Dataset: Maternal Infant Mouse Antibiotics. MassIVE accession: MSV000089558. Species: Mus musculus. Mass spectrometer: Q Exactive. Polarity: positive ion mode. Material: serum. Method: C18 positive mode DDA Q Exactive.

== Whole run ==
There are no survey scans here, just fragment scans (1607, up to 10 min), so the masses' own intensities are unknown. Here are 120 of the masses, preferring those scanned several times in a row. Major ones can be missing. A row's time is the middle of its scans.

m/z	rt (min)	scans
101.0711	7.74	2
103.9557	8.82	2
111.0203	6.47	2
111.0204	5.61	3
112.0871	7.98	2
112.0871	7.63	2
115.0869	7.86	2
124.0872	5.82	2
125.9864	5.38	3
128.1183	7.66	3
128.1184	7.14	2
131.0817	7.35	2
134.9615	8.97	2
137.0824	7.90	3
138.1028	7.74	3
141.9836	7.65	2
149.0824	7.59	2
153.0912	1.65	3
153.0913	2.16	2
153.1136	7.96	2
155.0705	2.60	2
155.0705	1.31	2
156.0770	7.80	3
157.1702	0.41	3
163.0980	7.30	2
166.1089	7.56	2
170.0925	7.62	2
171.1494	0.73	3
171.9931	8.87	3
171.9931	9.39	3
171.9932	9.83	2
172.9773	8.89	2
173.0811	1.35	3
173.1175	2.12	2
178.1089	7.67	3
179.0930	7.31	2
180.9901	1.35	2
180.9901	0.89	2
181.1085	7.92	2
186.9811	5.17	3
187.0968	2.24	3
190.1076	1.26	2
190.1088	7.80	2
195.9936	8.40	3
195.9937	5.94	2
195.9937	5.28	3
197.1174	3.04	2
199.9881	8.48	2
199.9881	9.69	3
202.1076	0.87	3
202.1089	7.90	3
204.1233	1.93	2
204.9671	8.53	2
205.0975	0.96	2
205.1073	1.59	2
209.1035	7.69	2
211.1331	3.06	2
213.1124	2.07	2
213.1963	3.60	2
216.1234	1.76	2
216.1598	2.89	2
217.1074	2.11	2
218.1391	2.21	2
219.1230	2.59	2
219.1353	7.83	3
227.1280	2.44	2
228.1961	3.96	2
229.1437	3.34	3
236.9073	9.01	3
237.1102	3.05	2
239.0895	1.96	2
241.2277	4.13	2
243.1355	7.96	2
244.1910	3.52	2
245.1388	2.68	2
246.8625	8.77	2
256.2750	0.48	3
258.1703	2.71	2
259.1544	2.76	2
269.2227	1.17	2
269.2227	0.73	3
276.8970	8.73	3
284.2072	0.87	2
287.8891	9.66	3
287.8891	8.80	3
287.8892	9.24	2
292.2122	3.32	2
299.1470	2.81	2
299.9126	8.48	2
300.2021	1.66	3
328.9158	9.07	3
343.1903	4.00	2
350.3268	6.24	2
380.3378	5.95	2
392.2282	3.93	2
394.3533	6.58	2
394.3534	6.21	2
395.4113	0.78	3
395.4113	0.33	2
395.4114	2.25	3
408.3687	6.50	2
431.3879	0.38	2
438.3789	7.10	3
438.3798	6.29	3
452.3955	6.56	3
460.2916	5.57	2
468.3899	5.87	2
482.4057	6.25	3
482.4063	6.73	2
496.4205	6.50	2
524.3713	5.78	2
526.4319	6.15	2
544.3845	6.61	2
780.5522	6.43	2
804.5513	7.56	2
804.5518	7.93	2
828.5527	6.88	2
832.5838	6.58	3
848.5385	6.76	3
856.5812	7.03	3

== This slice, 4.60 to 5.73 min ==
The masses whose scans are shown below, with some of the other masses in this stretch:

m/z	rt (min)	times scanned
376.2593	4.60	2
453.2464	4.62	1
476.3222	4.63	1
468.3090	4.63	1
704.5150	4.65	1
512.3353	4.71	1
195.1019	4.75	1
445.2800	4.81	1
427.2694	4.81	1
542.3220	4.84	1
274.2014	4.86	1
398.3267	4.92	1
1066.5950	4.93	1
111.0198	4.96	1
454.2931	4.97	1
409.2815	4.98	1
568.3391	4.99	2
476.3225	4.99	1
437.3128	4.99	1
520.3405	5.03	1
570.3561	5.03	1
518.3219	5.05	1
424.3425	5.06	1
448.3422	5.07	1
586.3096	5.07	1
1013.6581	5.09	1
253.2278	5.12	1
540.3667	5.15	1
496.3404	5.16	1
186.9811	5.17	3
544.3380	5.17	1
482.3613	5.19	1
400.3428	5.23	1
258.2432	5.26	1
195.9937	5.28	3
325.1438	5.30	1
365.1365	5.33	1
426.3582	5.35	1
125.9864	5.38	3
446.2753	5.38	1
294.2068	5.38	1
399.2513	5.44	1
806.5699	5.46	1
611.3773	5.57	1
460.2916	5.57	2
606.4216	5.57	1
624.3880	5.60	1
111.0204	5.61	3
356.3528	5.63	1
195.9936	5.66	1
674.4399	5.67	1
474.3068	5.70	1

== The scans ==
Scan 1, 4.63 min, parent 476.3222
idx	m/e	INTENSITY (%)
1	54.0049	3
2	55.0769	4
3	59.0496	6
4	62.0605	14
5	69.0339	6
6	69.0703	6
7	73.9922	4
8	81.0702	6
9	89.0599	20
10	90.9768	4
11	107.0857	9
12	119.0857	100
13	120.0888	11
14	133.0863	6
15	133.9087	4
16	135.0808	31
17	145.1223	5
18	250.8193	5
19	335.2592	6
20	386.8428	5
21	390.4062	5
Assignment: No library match. Candidate ion formulas, none certain: C24H46NO8+, score 0.81. Assuming C24H46NO8+: assigned ions: 335.2592 C21H35O3+, 145.1223 C8H17O2+, 135.0808 C9H11O+, 133.0863 C6H13O3+, 119.0857 C9H11+, 107.0857 C8H11+, 89.0599 C4H9O2+, 81.0702 C6H9+, 69.0703 C5H9+, 69.0339 C4H5O+, 59.0496 C3H7O+.

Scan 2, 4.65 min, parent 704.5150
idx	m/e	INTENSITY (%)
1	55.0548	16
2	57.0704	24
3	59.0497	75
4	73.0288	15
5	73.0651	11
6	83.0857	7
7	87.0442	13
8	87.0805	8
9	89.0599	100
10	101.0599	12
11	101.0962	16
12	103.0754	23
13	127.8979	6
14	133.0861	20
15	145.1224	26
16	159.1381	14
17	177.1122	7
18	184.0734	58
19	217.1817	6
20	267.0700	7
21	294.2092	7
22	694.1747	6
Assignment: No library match. Formula: undetermined. Low-mass fragments fit 159.1381 C9H19O2+, 145.1224 C8H17O2+, 133.0861 C6H13O3+, 103.0754 C5H11O2+, 101.0962 C6H13O+, 101.0599 C5H9O2+, 89.0599 C4H9O2+, 87.0805 C5H11O+, 87.0442 C4H7O2+, 83.0857 C6H11+, 73.0651 C4H9O+, 73.0288 C3H5O2+, 59.0497 C3H7O+, 57.0704 C4H9+.

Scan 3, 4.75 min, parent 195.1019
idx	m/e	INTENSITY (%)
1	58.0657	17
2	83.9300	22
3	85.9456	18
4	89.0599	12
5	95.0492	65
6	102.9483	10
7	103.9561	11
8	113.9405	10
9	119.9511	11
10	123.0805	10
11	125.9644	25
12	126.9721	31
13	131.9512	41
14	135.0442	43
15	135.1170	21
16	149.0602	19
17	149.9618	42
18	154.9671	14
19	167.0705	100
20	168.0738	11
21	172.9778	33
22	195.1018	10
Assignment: C11H15O3+; most likely C11H14O3 as [M+H]+. No structure assigned.

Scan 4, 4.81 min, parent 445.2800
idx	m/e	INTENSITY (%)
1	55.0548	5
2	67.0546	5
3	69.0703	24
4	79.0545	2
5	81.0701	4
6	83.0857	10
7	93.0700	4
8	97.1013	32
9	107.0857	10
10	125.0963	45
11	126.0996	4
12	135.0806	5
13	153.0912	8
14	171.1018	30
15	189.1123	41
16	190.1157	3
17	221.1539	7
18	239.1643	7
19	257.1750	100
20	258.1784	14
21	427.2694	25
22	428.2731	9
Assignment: C23H41O8+; most likely C23H40O8 as [M+H]+. No structure assigned. Estimated probability 0.98.
Chance of each structure for C23H40O8 [M+H]+:
- CC(C)(COC(=O)CCCCCCCC(=O)O)COC(=O)CCCCCCCC(=O)O (in silico), p=0.14
- other, p=0.86
Assigned peaks:
- 55.0548: C4H7+
- 67.0546: C5H7+
- 69.0703: C5H9+
- 83.0857: C6H11+
- 93.0700: C7H9+
- 97.1013: C7H13+
- 107.0857: C8H11+
- 125.0963: C8H13O+
- 135.0806: C9H11O+
- 153.0912: C9H13O2+
- 171.1018: C9H15O3+
- 189.1123: C9H17O4+
- 221.1539: C14H21O2+
- 239.1643: C14H23O3+
- 257.1750: C14H25O4+ loss of C9H16O4
- 427.2694: C23H39O7+ loss of H2O

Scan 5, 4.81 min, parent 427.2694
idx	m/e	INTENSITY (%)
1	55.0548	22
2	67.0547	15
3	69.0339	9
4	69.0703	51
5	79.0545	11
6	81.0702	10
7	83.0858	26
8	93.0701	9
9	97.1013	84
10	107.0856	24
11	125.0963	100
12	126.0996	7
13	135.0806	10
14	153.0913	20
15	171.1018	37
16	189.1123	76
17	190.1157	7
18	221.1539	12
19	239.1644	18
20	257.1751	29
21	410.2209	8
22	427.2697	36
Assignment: Comes out with scan 4, and the two masses fit one molecule, C23H40O8, as [M+H]+ there and [M+H-H2O]+ here. The ion is then C23H39O7+.
Assigned peaks:
- 55.0548: C4H7+
- 67.0547: C5H7+
- 69.0339: C4H5O+
- 69.0703: C5H9+
- 79.0545: C6H7+
- 81.0702: C6H9+
- 83.0858: C6H11+
- 93.0701: C7H9+
- 97.1013: C7H13+
- 107.0856: C8H11+
- 125.0963: C8H13O+
- 135.0806: C9H11O+
- 153.0913: C9H13O2+
- 171.1018: C9H15O3+
- 189.1123: C9H17O4+
- 221.1539: C14H21O2+
- 239.1644: C14H23O3+ loss of C9H16O4
- 257.1751: C14H25O4+ loss of C9H14O3
- 427.2697: C23H39O7+ precursor

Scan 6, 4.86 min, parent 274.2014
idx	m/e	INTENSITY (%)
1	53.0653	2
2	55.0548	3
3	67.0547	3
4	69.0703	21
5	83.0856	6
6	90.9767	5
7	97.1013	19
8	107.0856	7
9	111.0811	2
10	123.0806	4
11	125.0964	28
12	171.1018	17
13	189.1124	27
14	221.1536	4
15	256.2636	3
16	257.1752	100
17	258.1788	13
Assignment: Composition C14H28NO4+; not identified further. Estimated probability 0.99.
Assigned peaks:
- 69.0703: C5H9+
- 83.0856: C6H11+ loss of C8H17NO4
- 97.1013: C7H13+ loss of C7H15NO4
- 107.0856: C8H11+
- 123.0806: C8H11O+
- 125.0964: C8H13O+ loss of C6H15NO3
- 171.1018: C9H15O3+ loss of C5H13NO
- 189.1124: C9H17O4+ loss of C5H11N
- 221.1536: C14H21O2+ loss of 2 H2O + NH3
- 257.1752: C14H25O4+ loss of NH3

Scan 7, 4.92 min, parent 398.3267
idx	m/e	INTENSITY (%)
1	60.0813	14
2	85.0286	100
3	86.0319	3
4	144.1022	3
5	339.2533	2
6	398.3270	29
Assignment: Composition C23H44NO4+; not identified further. Estimated probability 1.00. Class: Fatty Acyls.
Assigned peaks:
- 60.0813: C3H10N+
- 85.0286: C4H5O2+
- 398.3270: C23H44NO4+ precursor

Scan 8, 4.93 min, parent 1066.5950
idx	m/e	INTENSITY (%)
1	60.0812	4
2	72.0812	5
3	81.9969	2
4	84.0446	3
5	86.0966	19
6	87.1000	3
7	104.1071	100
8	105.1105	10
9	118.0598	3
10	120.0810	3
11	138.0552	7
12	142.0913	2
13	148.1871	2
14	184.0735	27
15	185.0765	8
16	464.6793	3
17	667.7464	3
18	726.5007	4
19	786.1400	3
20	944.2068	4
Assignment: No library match. Formula: undetermined. Low-mass fragments fit 138.0552 C7H8NO2+, 104.1071 C5H14NO+, 86.0966 C5H12N+.

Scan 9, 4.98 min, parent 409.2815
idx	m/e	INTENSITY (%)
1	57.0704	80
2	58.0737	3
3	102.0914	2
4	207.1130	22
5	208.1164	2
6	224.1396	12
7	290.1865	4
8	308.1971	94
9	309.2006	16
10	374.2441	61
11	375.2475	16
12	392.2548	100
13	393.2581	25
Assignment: Best ion formula, uncertain: C21H37N4O4+. Estimated probability 0.57.
Assigned peaks:
- 57.0704: C4H9+
- 207.1130: C11H15N2O2+
- 224.1396: C11H18N3O2+ loss of C10H19NO2
- 308.1971: C16H26N3O3+ loss of C5H11NO
- 374.2441: C21H32N3O3+ loss of H2O + NH3
- 392.2548: C21H34N3O4+ loss of NH3

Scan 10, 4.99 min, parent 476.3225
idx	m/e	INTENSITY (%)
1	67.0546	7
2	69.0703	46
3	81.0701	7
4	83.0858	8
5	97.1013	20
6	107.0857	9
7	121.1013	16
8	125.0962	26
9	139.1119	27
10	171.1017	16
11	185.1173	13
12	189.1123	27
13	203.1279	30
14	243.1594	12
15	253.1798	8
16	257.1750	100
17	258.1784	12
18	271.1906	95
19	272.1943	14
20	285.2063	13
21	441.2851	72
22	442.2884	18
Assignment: C24H46NO8+; most likely C24H42O8 as [M+NH4]+. No structure assigned. Estimated probability 0.97. Class: Fatty Acyls.
Chance of each structure for C24H42O8 [M+NH4]+:
- CC(C)(COC(=O)CCCCCCCCC(=O)O)COC(=O)CCCCCCCC(=O)O (in silico), p=0.17
- 10-[4-(9-carboxynonanoyloxy)butoxy]-10-oxodecanoic acid, O=C(O)CCCCCCCCC(=O)OCCCCOC(=O)CCCCCCCCC(=O)O, p=0.04
- other, p=0.79
Assigned peaks:
- 67.0546: C5H7+
- 69.0703: C5H9+
- 81.0701: C6H9+
- 83.0858: C6H11+
- 97.1013: C7H13+
- 107.0857: C8H11+
- 121.1013: C9H13+
- 125.0962: C8H13O+
- 139.1119: C9H15O+
- 171.1017: C9H15O3+
- 185.1173: C10H17O3+
- 189.1123: C9H17O4+
- 203.1279: C10H19O4+
- 243.1594: C13H23O4+
- 253.1798: C15H25O3+
- 257.1750: C14H25O4+
- 271.1906: C15H27O4+
- 285.2063: C16H29O4+ loss of C8H17NO4
- 441.2851: C24H41O7+ loss of H2O + NH3

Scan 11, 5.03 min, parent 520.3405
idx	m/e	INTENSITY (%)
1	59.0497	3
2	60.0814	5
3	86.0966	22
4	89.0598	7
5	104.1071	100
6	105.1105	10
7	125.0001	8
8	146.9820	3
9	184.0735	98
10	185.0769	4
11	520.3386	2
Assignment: C26H51NO7P+; most likely C26H50NO7P as [M+H]+. No structure assigned. Estimated probability 0.97. Class: Glycerophospholipids.
Assigned peaks:
- 60.0814: C3H10N+
- 86.0966: C5H12N+
- 104.1071: C5H14NO+
- 125.0001: C2H6O4P+
- 184.0735: C5H15NO4P+
- 520.3386: C26H51NO7P+ precursor

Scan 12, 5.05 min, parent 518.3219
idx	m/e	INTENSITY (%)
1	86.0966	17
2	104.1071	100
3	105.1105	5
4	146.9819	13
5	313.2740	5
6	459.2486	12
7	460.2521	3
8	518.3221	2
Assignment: C24H50NO7P, seen as [M+Na]+: LPC 16:0. Class: lysophosphatidylcholine.
Assigned peaks:
- 86.0966: C5H12N+
- 104.1071: C5H14NO+
- 146.9819: C2H5NaO4P+
- 313.2740: C19H37O3+
- 459.2486: C21H41NaO7P+ loss of C3H9N
- 518.3221: C24H50NNaO7P+ precursor

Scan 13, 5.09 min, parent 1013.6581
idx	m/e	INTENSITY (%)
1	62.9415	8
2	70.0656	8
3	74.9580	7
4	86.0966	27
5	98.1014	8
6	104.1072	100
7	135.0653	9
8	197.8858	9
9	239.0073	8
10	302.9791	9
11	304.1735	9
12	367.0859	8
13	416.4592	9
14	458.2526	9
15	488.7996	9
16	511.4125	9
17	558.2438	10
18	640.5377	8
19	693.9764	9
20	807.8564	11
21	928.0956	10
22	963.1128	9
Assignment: Comes out with scan 12, and together they fit one molecule, C24H50NO7P, as [M+Na]+ there and [2M+Na]+ here. That would make the ion C48H100N2NaO14P2+.
Assigned peaks:
- 70.0656: C4H8N+
- 86.0966: C5H12N+
- 104.1072: C5H14NO+
- 135.0653: C5H11O4+
- 304.1735: C12H27NNaO6+
- 558.2438: C19H46NO13P2+

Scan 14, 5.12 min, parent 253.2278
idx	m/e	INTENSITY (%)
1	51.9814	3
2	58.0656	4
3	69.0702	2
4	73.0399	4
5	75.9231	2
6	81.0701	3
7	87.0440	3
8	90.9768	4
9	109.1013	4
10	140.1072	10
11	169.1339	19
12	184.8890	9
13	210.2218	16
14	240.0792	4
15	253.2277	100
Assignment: Composition C15H29N2O+; not identified further. Estimated probability 0.95.
Assigned peaks:
- 58.0656: C3H8N+ loss of C12H21NO
- 69.0702: C5H9+ loss of C10H20N2O
- 73.0399: C2H5N2O+ loss of C13H24
- 81.0701: C6H9+ loss of C9H20N2O
- 109.1013: C8H13+ loss of C7H16N2O
- 140.1072: C8H14NO+ loss of C7H15N
- 169.1339: C9H17N2O+ loss of C6H12
- 210.2218: C14H28N+ loss of HNCO
- 253.2277: C15H29N2O+ precursor

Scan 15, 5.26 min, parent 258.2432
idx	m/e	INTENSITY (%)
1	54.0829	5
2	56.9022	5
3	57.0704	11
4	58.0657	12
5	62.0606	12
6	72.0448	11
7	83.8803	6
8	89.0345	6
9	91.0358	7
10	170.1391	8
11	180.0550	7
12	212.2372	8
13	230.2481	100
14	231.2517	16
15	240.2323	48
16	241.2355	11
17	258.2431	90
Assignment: C15H32NO2+; most likely C15H31NO2 as [M+H]+. No structure assigned. Estimated probability 0.91.
Chance of each structure for C15H31NO2 [M+H]+:
- CCCCCCCCCCCCN(C=O)CCO (in silico), p=0.20
- other, p=0.80
Assigned peaks:
- 57.0704: C4H9+
- 58.0657: C3H8N+
- 62.0606: C2H8NO+ loss of C13H24O
- 72.0448: C3H6NO+ loss of C12H26O
- 212.2372: C14H30N+ loss of CH2O2
- 230.2481: C14H32NO+ loss of CO
- 240.2323: C15H30NO+ loss of H2O
- 258.2431: C15H32NO2+ precursor

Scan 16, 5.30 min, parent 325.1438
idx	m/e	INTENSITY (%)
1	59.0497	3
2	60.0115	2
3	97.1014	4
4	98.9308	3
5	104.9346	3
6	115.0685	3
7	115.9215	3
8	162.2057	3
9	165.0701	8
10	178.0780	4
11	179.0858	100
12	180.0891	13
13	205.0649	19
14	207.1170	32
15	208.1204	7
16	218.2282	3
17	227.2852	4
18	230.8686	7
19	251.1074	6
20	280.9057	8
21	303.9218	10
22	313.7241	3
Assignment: C20H21O4+; most likely C20H20O4 as [M+H]+. No structure assigned. Estimated probability 0.94.
Assigned peaks:
- 97.1014: C7H13+
- 165.0701: C13H9+ loss of C7H12O4
- 179.0858: C14H11+ loss of C6H10O4
- 205.0649: C15H9O+ loss of C5H12O3
- 207.1170: C16H15+ loss of C4H6O4
- 251.1074: C17H15O2+ loss of C3H6O2

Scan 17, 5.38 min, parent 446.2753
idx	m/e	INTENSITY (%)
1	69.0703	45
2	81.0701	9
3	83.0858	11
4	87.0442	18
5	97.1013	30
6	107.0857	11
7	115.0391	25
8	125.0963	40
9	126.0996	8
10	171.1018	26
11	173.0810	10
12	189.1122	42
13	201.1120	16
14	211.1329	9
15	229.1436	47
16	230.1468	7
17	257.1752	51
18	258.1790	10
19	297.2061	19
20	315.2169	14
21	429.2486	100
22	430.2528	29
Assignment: C22H40NO8+; most likely C22H36O8 as [M+NH4]+. No structure assigned. Estimated probability 0.96.
Assigned peaks:
- 69.0703: C5H9+
- 81.0701: C6H9+
- 83.0858: C6H11+
- 87.0442: C4H7O2+
- 97.1013: C7H13+
- 107.0857: C8H11+
- 115.0391: C5H7O3+
- 125.0963: C8H13O+
- 171.1018: C9H15O3+
- 173.0810: C8H13O4+
- 189.1122: C9H17O4+
- 201.1120: C10H17O4+
- 211.1329: C12H19O3+
- 229.1436: C12H21O4+
- 257.1752: C14H25O4+ loss of C8H15NO4
- 297.2061: C17H29O4+ loss of C5H11NO4
- 315.2169: C17H31O5+ loss of C5H9NO3
- 429.2486: C22H37O8+ loss of NH3

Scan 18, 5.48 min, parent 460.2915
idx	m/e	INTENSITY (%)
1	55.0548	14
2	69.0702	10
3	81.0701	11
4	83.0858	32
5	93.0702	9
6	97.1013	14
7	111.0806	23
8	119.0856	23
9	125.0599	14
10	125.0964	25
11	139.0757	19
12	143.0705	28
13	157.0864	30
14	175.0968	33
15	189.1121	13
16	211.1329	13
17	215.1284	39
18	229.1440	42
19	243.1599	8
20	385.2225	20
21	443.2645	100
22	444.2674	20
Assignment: Formula C23H38O8 ([M+NH4]+), rings plus double bonds: 5. No structure assigned.
Assigned peaks:
- 55.0548: C4H7+
- 69.0702: C5H9+
- 81.0701: C6H9+
- 83.0858: C6H11+
- 93.0702: C7H9+
- 97.1013: C7H13+
- 111.0806: C7H11O+
- 119.0856: C9H11+
- 125.0599: C7H9O2+
- 125.0964: C8H13O+
- 139.0757: C8H11O2+
- 143.0705: C7H11O3+
- 157.0864: C8H13O3+
- 175.0968: C8H15O4+
- 189.1121: C9H17O4+
- 211.1329: C12H19O3+
- 215.1284: C11H19O4+
- 229.1440: C12H21O4+
- 243.1599: C13H23O4+
- 385.2225: C20H33O7+ loss of C3H9NO
- 443.2645: C23H39O8+ loss of NH3

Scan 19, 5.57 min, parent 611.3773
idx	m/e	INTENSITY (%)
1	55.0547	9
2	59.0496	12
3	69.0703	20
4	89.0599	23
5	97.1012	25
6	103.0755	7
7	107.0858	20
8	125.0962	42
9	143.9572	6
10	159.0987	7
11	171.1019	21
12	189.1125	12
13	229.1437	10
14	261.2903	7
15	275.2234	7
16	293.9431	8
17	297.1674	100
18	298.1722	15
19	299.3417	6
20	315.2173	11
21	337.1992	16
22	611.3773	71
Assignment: C31H56NaO10+; most likely C31H56O10 as [M+Na]+. No structure assigned. Estimated probability 0.74.
Assigned peaks:
- 55.0547: C4H7+
- 59.0496: C3H7O+
- 69.0703: C5H9+
- 89.0599: C4H9O2+
- 97.1012: C7H13+
- 103.0755: C5H11O2+
- 107.0858: C8H11+
- 125.0962: C8H13O+
- 171.1019: C9H15O3+
- 189.1125: C9H17O4+
- 229.1437: C12H21O4+
- 297.1674: C14H26NaO5+
- 315.2173: C17H31O5+
- 337.1992: C17H30NaO5+
- 611.3773: C31H56NaO10+ precursor

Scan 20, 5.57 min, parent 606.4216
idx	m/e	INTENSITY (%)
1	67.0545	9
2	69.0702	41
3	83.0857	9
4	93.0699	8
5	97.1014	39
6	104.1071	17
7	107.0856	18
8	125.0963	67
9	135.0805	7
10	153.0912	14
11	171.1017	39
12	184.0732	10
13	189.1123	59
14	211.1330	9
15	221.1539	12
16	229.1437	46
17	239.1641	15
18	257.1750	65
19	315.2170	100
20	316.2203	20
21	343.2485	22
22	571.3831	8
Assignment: Comes out with scan 19, and the two masses fit one molecule, C31H56O10, as [M+Na]+ there and [M+NH4]+ here. That would make the ion C31H60NO10+.
Assigned peaks:
- 67.0545: C5H7+
- 69.0702: C5H9+
- 83.0857: C6H11+
- 93.0699: C7H9+
- 97.1014: C7H13+
- 107.0856: C8H11+
- 125.0963: C8H13O+
- 135.0805: C9H11O+
- 153.0912: C9H13O2+
- 171.1017: C9H15O3+
- 189.1123: C9H17O4+
- 211.1330: C12H19O3+
- 221.1539: C14H21O2+
- 229.1437: C12H21O4+
- 239.1641: C14H23O3+
- 257.1750: C14H25O4+
- 315.2170: C17H31O5+
- 343.2485: C19H35O5+

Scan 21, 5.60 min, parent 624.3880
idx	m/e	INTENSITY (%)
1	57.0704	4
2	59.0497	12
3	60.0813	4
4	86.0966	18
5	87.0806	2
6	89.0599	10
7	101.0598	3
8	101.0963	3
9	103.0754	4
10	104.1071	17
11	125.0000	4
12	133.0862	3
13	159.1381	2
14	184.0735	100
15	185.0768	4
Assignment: Tentatively the lipid PC 22:1;O2 (C30H58NO10P, [M+H]+). Estimated probability 0.90.
Assigned peaks:
- 59.0497: C3H7O+
- 60.0813: C3H10N+
- 86.0966: C5H12N+
- 89.0599: C4H9O2+
- 103.0754: C5H11O2+
- 104.1071: C5H14NO+
- 125.0000: C2H6O4P+
- 184.0735: C5H15NO4P+

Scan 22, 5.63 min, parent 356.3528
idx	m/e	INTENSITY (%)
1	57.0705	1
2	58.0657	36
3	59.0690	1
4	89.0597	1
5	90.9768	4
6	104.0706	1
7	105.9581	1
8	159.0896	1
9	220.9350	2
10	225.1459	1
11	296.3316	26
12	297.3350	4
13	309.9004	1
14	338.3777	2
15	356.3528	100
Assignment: C22H46NO2+; most likely C22H45NO2 as [M+H]+. No structure assigned. Estimated probability 0.89.
Assigned peaks:
- 58.0657: C3H8N+
- 296.3316: C20H42N+ loss of C2H4O2
- 356.3528: C22H46NO2+ precursor

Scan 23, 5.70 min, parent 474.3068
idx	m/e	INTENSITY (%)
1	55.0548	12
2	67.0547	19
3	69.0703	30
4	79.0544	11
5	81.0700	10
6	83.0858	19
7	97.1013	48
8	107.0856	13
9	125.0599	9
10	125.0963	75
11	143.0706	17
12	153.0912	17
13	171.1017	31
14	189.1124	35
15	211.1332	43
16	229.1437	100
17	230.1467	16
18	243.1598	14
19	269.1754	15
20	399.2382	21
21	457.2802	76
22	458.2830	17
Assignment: Composition C24H44NO8+; not identified further. Estimated probability 0.98.
Assigned peaks:
- 55.0548: C4H7+
- 67.0547: C5H7+
- 69.0703: C5H9+
- 79.0544: C6H7+
- 81.0700: C6H9+
- 83.0858: C6H11+
- 97.1013: C7H13+
- 107.0856: C8H11+
- 125.0599: C7H9O2+
- 125.0963: C8H13O+
- 143.0706: C7H11O3+
- 153.0912: C9H13O2+
- 171.1017: C9H15O3+
- 189.1124: C9H17O4+
- 211.1332: C12H19O3+
- 229.1437: C12H21O4+
- 243.1598: C13H23O4+
- 269.1754: C15H25O4+
- 399.2382: C21H35O7+ loss of C3H9NO
- 457.2802: C24H41O8+ loss of NH3

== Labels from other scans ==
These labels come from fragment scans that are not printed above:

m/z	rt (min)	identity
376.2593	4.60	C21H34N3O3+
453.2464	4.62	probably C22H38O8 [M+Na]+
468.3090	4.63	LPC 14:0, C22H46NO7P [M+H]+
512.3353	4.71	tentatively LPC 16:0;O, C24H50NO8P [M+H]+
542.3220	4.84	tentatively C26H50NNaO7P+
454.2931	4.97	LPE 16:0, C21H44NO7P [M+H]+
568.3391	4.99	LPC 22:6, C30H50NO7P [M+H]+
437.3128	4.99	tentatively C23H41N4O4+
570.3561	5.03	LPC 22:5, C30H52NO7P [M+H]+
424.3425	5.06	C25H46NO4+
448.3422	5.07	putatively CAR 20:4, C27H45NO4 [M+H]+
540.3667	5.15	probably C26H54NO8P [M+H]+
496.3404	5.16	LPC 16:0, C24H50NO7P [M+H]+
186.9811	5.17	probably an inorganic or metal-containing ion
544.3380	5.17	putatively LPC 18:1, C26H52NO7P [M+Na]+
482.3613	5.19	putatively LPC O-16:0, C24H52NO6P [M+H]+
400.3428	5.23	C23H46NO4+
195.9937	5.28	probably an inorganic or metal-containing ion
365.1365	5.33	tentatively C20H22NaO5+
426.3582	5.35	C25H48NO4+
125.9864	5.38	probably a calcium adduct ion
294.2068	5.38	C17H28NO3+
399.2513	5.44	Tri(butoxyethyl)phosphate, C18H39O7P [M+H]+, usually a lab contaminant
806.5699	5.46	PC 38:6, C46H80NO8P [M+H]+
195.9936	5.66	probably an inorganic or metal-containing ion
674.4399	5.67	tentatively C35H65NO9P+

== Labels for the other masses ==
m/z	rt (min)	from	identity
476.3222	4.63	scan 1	unassigned
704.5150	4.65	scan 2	unassigned
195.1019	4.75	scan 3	probably C11H14O3 [M+H]+
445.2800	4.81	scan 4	probably C23H40O8 [M+H]+
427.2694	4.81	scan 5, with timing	probably [M+H-H2O]+ of the molecule that gives 445.2800 (C23H40O8)
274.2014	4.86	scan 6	C14H28NO4+
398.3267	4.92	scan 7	C23H44NO4+
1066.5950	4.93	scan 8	unassigned
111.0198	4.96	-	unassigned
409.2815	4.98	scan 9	tentatively C21H37N4O4+
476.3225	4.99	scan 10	probably C24H42O8 [M+NH4]+
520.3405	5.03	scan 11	probably C26H50NO7P [M+H]+
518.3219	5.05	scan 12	putatively LPC 16:0, C24H50NO7P [M+Na]+
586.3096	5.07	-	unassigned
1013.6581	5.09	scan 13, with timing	probably [2M+Na]+ of the molecule that gives 518.3219 (putatively LPC 16:0)
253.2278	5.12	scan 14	C15H29N2O+
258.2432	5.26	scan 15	probably C15H31NO2 [M+H]+
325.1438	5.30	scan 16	probably C20H20O4 [M+H]+
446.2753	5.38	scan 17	probably C22H36O8 [M+NH4]+
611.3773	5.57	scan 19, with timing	probably [M+Na]+ of the molecule that gives 606.4216 (C31H56O10)
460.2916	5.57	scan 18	probably C23H38O8 [M+NH4]+
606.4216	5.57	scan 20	probably C31H56O10 [M+NH4]+
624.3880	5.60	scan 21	tentatively PC 22:1;O2, C30H58NO10P [M+H]+
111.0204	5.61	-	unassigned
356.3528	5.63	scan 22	probably C22H45NO2 [M+H]+
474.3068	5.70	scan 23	C24H44NO8+

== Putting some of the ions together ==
- At 4.81 min, 2 masses probably come from one molecule, C23H40O8: 445.2800 [M+H]+ and 427.2694 [M+H-H2O]+.
- At 5.05 min, 2 masses probably come from one molecule, putatively LPC 16:0 (C24H50NO7P): 518.3219 [M+Na]+ and 1013.6581 [2M+Na]+.
- At 5.57 min, 2 masses probably come from one molecule, C31H56O10: 606.4216 [M+NH4]+ and 611.3773 [M+Na]+.